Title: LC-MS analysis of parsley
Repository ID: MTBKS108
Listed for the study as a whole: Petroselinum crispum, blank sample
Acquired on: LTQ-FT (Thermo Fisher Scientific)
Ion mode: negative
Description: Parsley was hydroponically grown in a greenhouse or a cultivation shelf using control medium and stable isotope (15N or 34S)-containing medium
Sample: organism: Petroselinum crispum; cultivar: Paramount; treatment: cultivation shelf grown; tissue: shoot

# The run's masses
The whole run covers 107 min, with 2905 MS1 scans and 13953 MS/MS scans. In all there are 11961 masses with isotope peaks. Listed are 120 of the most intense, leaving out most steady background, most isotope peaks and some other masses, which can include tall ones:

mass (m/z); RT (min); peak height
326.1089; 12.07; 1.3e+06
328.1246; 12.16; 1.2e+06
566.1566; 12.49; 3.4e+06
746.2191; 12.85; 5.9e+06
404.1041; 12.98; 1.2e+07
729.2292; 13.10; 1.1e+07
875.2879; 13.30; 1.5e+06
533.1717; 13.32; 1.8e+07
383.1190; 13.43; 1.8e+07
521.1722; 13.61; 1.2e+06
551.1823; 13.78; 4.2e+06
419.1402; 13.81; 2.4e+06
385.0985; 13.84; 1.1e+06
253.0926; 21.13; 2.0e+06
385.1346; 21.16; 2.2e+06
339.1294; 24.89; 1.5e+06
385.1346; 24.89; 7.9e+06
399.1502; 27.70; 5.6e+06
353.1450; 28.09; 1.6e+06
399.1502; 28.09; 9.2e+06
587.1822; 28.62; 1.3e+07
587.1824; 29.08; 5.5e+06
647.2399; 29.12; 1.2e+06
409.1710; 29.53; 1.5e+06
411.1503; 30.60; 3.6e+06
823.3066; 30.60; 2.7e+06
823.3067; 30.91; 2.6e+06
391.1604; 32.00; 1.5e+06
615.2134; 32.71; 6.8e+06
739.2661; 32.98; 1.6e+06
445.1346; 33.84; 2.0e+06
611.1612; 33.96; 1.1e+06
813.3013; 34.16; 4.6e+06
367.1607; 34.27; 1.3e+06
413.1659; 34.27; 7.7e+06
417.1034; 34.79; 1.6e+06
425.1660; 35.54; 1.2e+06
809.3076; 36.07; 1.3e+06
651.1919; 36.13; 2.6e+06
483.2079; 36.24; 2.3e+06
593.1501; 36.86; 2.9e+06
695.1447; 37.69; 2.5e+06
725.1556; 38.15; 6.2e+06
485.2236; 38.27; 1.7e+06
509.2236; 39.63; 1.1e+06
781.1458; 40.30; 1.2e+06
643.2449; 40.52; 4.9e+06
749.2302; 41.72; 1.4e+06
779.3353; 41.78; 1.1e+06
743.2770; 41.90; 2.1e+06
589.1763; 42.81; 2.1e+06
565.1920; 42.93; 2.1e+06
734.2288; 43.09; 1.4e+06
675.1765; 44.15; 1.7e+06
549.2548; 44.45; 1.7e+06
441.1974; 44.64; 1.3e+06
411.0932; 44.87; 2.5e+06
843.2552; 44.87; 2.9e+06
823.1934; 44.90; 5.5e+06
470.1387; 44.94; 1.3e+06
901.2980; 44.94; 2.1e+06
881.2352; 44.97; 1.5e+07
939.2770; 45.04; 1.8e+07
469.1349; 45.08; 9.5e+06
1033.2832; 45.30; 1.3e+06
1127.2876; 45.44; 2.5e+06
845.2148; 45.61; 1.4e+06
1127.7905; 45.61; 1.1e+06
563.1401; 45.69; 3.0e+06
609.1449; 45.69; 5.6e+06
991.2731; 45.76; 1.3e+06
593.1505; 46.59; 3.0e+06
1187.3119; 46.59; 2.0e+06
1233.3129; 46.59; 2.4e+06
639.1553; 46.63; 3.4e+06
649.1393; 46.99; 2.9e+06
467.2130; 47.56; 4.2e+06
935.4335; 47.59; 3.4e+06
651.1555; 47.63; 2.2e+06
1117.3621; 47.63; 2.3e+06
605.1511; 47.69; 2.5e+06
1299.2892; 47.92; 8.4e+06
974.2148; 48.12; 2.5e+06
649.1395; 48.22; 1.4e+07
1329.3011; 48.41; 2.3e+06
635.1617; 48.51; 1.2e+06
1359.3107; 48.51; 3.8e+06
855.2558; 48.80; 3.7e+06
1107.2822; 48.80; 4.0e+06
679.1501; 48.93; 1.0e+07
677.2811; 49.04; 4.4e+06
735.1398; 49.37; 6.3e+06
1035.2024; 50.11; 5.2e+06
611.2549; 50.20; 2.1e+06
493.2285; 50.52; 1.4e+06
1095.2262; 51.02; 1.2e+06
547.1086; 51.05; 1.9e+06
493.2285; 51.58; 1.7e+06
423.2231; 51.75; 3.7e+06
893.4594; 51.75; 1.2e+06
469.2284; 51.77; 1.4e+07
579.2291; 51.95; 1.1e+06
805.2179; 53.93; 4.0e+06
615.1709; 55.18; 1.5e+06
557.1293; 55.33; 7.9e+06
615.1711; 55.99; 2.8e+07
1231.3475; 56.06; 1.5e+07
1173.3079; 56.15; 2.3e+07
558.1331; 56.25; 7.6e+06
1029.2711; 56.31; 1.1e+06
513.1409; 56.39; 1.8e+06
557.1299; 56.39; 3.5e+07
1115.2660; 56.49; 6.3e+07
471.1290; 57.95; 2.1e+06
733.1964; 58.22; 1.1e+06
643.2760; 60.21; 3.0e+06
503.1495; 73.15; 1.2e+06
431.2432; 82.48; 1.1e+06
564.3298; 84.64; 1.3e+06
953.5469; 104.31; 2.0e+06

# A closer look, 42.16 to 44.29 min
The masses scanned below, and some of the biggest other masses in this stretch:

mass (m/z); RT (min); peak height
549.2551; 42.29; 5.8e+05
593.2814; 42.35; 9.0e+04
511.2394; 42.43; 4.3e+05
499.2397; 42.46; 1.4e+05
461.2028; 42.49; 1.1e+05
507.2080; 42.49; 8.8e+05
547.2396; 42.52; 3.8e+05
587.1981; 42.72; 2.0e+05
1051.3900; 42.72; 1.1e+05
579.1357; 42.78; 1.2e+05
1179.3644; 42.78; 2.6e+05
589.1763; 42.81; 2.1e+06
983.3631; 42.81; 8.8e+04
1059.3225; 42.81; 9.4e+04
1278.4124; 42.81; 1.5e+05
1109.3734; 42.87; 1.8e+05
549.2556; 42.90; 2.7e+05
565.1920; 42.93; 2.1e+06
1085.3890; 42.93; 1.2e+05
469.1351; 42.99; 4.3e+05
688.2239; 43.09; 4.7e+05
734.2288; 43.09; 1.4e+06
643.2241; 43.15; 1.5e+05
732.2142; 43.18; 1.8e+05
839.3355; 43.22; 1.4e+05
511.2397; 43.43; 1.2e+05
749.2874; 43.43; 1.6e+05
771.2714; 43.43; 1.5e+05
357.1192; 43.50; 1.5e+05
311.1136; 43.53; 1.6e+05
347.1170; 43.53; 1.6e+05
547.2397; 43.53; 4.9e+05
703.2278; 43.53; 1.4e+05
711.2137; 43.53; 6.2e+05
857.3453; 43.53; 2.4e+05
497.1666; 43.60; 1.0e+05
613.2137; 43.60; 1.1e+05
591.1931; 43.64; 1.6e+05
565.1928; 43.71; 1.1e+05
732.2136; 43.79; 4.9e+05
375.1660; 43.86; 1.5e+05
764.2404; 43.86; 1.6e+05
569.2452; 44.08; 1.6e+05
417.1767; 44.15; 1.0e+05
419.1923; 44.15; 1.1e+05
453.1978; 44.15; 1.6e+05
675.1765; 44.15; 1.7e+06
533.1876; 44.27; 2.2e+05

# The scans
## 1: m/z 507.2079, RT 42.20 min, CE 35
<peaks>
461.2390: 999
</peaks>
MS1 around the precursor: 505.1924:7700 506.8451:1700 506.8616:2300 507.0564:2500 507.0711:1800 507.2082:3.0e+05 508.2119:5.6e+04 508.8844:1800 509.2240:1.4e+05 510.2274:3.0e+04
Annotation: Ion formula C22H35O13-; adduct and structure open. This scan alone may not settle the call. Some main peaks are unassigned, so the spectrum may be mixed.

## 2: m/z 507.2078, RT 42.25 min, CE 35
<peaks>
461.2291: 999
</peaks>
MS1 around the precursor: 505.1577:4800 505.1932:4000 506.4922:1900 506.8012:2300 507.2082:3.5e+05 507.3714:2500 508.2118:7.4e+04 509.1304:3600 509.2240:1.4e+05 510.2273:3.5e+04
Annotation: Ion formula C22H35O13-; adduct and structure open. This scan alone may not settle the call. Some main peaks are unassigned, so the spectrum may be mixed.

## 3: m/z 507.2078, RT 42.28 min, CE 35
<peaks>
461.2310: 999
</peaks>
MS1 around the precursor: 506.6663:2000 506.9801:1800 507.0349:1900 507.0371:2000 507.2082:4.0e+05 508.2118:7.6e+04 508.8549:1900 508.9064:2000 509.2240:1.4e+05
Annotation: Ion formula C22H35O13-; adduct and structure open. This scan alone may not settle the call. Some main peaks are unassigned, so the spectrum may be mixed.

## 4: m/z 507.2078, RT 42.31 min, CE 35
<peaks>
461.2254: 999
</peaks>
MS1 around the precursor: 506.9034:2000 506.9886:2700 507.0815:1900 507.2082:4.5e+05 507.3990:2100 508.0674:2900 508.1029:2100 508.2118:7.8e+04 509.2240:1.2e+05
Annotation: Ion formula C22H35O13-; adduct and structure open. This scan alone may not settle the call. Some main peaks are unassigned, so the spectrum may be mixed.

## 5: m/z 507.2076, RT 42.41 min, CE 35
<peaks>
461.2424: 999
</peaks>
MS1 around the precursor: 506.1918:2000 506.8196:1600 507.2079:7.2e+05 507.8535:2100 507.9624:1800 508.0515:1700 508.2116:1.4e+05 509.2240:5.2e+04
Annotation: Best ion formula, uncertain: C22H35O13-. This scan alone may not settle the call. Some main peaks are unassigned, so the spectrum may be mixed.

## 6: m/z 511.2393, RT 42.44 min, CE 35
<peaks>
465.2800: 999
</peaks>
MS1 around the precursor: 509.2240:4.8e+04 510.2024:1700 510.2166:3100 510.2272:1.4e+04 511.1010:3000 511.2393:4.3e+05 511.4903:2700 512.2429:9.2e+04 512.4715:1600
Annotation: Best ion formula, uncertain: C22H39O13-. This scan alone may not settle the call. Some main peaks are unassigned, so the spectrum may be mixed.

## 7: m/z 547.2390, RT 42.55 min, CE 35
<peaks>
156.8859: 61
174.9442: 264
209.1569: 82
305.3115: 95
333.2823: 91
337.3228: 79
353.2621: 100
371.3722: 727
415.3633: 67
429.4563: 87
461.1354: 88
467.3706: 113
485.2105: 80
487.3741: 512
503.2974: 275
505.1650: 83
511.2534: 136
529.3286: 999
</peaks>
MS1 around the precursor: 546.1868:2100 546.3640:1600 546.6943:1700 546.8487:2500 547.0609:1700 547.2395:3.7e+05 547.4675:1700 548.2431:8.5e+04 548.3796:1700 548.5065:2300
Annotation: Best ion formula, uncertain: C25H39O13-. This scan alone may not settle the call. Some main peaks are unassigned, so the spectrum may be mixed.

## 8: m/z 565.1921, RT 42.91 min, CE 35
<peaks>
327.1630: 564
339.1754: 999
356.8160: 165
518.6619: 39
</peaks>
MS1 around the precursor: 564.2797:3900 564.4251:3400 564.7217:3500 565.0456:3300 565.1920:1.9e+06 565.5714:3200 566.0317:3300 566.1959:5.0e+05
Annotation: Likely Dehydrodiconiferyl alcohol 4-O-beta-D-glucopyranoside, COc1cc(C2Oc3c(OC)cc(C=CCO)cc3C2CO)ccc1OC1OC(CO)C(O)C(O)C1O or a close isomer (C26H32O11, [M+HCOO]-). This scan alone may not settle the call. Confidence 0.70.
Structure candidates for C26H32O11 [M+HCOO]-, most likely first:
Dehydrodiconiferyl alcohol 4-O-beta-D-glucopyranoside, COc1cc(C2Oc3c(OC)cc(C=CCO)cc3C2CO)ccc1OC1OC(CO)C(O)C(O)C1O, p=0.23
COc1cc(CCCO)cc2c1OC(c1ccc3c(c1)OCO3)C2COC1OC(CO)C(O)C(O)C1O, p=0.09
COc1cc(C2Oc3c(OC)cc(C=CCOC4OC(CO)C(O)C(O)C4O)cc3C2CO)ccc1O, p=0.03
COc1cc(C2Oc3c(ccc(C=CCO)c3OC)C2COC2OC(CO)C(O)C(O)C2O)ccc1O, p=0.03
none of these, p=0.62
Annotated peaks:
339.1754 = C25H23O-

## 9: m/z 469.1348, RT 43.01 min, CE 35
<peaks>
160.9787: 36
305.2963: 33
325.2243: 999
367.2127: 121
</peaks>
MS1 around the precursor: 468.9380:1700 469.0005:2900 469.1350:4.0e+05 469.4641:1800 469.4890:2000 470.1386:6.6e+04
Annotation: Ion formula C21H25O12-; adduct and structure open. This scan alone may not settle the call. Some main peaks are unassigned, so the spectrum may be mixed.

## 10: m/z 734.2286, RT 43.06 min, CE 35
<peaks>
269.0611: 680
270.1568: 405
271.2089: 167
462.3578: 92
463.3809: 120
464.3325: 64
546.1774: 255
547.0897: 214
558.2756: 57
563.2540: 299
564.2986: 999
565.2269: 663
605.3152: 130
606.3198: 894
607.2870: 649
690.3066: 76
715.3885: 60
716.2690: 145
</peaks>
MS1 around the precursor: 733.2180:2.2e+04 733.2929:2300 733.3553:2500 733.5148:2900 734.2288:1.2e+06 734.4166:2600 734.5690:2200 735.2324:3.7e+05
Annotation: Formula only (level 4): ion C33H40BrF3N7O4-; adduct uncertain.
Annotated peaks:
270.1568 = C11H20N5O3-
271.2089 = C16H28FO2-
563.2540 = C31H32F3N5O2-•
564.2986 = C31H39FN5O4-
605.3152 = C32H40FN7O4-•
607.2870 = C32H37F2N6O4-

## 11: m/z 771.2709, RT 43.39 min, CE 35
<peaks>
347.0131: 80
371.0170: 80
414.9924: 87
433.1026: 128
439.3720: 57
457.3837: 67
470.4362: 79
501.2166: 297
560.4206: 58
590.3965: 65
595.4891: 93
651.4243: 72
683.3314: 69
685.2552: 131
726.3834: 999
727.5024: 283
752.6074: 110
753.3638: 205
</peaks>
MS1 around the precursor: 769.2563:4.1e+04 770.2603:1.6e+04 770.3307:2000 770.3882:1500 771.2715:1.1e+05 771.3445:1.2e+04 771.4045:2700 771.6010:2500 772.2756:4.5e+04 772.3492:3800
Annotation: Best ion formula, uncertain: C35H47O19-. Some main peaks are unassigned, so the spectrum may be mixed.

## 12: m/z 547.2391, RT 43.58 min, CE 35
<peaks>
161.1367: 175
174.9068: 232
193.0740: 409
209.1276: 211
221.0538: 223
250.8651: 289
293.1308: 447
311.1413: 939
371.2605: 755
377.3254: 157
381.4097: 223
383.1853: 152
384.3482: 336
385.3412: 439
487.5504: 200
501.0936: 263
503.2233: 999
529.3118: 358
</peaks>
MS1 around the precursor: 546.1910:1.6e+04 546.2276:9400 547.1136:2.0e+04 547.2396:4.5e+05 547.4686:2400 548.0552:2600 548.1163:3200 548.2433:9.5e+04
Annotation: Best ion formula, uncertain: C25H39O13-. This scan alone may not settle the call. Some main peaks are unassigned, so the spectrum may be mixed.

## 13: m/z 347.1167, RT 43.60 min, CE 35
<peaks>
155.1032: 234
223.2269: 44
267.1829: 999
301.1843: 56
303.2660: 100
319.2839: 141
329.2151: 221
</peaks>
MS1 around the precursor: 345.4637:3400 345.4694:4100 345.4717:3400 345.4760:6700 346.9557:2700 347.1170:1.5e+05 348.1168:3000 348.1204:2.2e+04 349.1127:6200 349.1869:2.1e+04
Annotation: Ion formula C15H23O7S-; adduct and structure open. This scan alone may not settle the call. Some main peaks are unassigned, so the spectrum may be mixed.

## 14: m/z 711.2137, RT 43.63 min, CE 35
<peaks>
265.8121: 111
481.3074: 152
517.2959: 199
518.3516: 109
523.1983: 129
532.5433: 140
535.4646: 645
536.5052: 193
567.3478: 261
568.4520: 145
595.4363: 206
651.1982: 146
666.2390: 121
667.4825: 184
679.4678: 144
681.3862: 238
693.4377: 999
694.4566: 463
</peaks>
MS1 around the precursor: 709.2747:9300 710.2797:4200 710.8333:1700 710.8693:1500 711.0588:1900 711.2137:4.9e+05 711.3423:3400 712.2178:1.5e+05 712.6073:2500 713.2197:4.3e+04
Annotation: Best ion formula, uncertain: C32H39O18-. Some main peaks are unassigned, so the spectrum may be mixed.

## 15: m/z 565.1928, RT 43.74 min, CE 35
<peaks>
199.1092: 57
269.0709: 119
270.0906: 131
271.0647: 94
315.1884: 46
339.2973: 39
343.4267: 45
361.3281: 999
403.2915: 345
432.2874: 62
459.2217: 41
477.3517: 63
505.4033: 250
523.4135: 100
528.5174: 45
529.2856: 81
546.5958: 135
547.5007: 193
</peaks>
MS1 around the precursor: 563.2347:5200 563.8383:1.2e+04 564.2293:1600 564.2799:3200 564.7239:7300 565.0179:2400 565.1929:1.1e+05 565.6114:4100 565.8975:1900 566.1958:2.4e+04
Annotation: Best ion formula, uncertain: C27H33O13-. This scan alone may not settle the call. Some main peaks are unassigned, so the spectrum may be mixed.

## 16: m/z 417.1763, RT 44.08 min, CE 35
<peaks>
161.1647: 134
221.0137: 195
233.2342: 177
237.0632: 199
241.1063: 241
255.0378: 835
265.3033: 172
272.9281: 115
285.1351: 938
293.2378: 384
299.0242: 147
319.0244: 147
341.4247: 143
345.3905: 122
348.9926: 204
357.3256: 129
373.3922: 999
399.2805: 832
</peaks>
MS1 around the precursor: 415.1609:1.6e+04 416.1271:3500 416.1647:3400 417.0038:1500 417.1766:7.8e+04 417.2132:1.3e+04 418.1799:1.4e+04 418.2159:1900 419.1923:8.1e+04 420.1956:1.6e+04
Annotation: Best ion formula, uncertain: C19H29O10-. Some main peaks are unassigned, so the spectrum may be mixed.

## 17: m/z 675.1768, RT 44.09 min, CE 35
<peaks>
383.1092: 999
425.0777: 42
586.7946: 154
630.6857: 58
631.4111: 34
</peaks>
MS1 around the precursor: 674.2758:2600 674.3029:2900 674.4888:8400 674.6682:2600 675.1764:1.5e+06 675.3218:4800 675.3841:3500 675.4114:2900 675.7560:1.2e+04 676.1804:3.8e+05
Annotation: Candidate ion formulas, none certain: C39H32O9P- 0.27.

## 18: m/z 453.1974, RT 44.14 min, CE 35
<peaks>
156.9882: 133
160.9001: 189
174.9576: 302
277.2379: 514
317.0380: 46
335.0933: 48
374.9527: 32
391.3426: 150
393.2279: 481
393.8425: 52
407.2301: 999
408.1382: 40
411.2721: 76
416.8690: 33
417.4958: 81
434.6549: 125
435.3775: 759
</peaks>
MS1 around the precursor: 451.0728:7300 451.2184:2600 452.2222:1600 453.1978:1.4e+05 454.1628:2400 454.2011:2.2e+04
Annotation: Best ion formula, uncertain: C19H33O12-. This scan alone may not settle the call. Some main peaks are unassigned, so the spectrum may be mixed.

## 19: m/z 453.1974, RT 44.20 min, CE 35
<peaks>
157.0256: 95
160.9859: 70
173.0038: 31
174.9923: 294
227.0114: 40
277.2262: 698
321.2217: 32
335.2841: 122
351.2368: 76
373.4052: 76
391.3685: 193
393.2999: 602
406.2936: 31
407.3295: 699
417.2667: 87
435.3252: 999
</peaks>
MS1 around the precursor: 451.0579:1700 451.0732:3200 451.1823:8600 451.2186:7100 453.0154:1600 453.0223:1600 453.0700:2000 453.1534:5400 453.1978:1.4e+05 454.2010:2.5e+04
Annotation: Best ion formula, uncertain: C19H33O12-. This scan alone may not settle the call. Some main peaks are unassigned, so the spectrum may be mixed.

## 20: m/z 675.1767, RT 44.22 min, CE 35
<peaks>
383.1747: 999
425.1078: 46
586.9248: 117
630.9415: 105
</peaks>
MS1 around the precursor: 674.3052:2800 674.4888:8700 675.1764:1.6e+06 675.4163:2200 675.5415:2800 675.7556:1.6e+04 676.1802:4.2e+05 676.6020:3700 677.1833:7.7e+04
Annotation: Best ion formula, uncertain: C28H35O19-. Another ion of the same compound would help confirm this.

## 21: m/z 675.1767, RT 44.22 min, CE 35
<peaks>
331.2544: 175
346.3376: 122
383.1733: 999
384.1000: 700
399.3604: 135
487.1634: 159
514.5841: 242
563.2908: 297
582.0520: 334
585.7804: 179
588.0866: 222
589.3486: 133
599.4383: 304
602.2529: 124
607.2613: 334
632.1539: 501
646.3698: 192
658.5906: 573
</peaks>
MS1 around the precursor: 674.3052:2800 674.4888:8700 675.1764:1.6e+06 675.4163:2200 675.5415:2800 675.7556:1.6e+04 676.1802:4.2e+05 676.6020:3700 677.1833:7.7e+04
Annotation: Best ion formula, uncertain: C28H35O19-. Another ion of the same compound would help confirm this. Some main peaks are unassigned, so the spectrum may be mixed.

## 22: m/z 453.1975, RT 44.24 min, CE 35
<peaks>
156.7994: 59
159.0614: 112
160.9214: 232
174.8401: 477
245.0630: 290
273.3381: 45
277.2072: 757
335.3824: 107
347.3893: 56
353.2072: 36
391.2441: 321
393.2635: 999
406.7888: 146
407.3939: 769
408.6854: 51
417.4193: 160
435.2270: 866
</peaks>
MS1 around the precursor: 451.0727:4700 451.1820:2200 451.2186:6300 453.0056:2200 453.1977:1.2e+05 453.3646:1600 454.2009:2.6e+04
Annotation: Best ion formula, uncertain: C19H33O12-. This scan alone may not settle the call. Some main peaks are unassigned, so the spectrum may be mixed.

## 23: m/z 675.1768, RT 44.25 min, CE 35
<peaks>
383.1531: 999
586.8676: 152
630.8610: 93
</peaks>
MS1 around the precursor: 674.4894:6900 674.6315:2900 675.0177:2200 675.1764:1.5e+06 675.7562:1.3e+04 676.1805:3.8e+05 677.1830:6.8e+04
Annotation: Best ion formula, uncertain: C28H35O19-. Another ion of the same compound would help confirm this.

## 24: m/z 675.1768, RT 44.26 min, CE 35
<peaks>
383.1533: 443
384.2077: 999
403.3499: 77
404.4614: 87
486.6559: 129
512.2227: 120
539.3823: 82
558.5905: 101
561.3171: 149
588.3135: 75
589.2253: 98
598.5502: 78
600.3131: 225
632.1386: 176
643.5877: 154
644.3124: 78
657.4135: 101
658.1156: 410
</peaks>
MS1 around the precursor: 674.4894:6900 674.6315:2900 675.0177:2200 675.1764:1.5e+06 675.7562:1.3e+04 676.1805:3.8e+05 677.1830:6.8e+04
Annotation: Best ion formula, uncertain: C28H35O19-. Another ion of the same compound would help confirm this. Some main peaks are unassigned, so the spectrum may be mixed.

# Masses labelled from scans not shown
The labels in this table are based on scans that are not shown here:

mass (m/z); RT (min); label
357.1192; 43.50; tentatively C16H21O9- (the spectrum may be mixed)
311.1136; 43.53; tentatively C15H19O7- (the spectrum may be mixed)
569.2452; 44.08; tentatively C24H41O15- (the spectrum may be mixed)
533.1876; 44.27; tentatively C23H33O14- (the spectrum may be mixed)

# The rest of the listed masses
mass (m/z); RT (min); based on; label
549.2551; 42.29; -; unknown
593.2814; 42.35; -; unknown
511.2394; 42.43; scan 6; tentatively C22H39O13- (the spectrum may be mixed)
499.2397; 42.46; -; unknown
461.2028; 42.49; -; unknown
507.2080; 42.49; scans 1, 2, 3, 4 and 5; probably C22H35O13- (the spectrum may be mixed)
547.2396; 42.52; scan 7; tentatively C25H39O13- (the spectrum may be mixed)
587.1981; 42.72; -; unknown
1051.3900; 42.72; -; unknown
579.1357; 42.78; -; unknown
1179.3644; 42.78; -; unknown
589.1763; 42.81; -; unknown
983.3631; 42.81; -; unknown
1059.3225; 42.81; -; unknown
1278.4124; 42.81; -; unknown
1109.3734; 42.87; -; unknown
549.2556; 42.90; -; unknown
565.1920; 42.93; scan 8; likely Dehydrodiconiferyl alcohol 4-O-beta-D-glucopyranoside or an isomer, C26H32O11 [M+HCOO]-
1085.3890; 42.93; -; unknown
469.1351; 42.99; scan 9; probably C21H25O12- (the spectrum may be mixed)
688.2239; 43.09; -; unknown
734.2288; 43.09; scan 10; C33H40BrF3N7O4-
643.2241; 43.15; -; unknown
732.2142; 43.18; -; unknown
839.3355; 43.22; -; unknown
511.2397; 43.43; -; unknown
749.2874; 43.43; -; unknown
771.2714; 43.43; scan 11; tentatively C35H47O19- (the spectrum may be mixed)
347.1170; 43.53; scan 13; probably C15H23O7S- (the spectrum may be mixed)
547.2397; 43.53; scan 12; tentatively C25H39O13- (the spectrum may be mixed)
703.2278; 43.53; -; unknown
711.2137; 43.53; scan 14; tentatively C32H39O18- (the spectrum may be mixed)
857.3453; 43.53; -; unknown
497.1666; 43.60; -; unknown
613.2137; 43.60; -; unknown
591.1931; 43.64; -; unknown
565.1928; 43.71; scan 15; tentatively C27H33O13- (the spectrum may be mixed)
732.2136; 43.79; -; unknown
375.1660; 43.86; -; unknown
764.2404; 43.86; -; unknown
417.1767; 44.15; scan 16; tentatively C19H29O10- (the spectrum may be mixed)
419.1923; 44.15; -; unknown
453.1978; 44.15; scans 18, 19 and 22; tentatively C19H33O12- (the spectrum may be mixed)
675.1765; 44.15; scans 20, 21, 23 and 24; tentatively C28H35O19-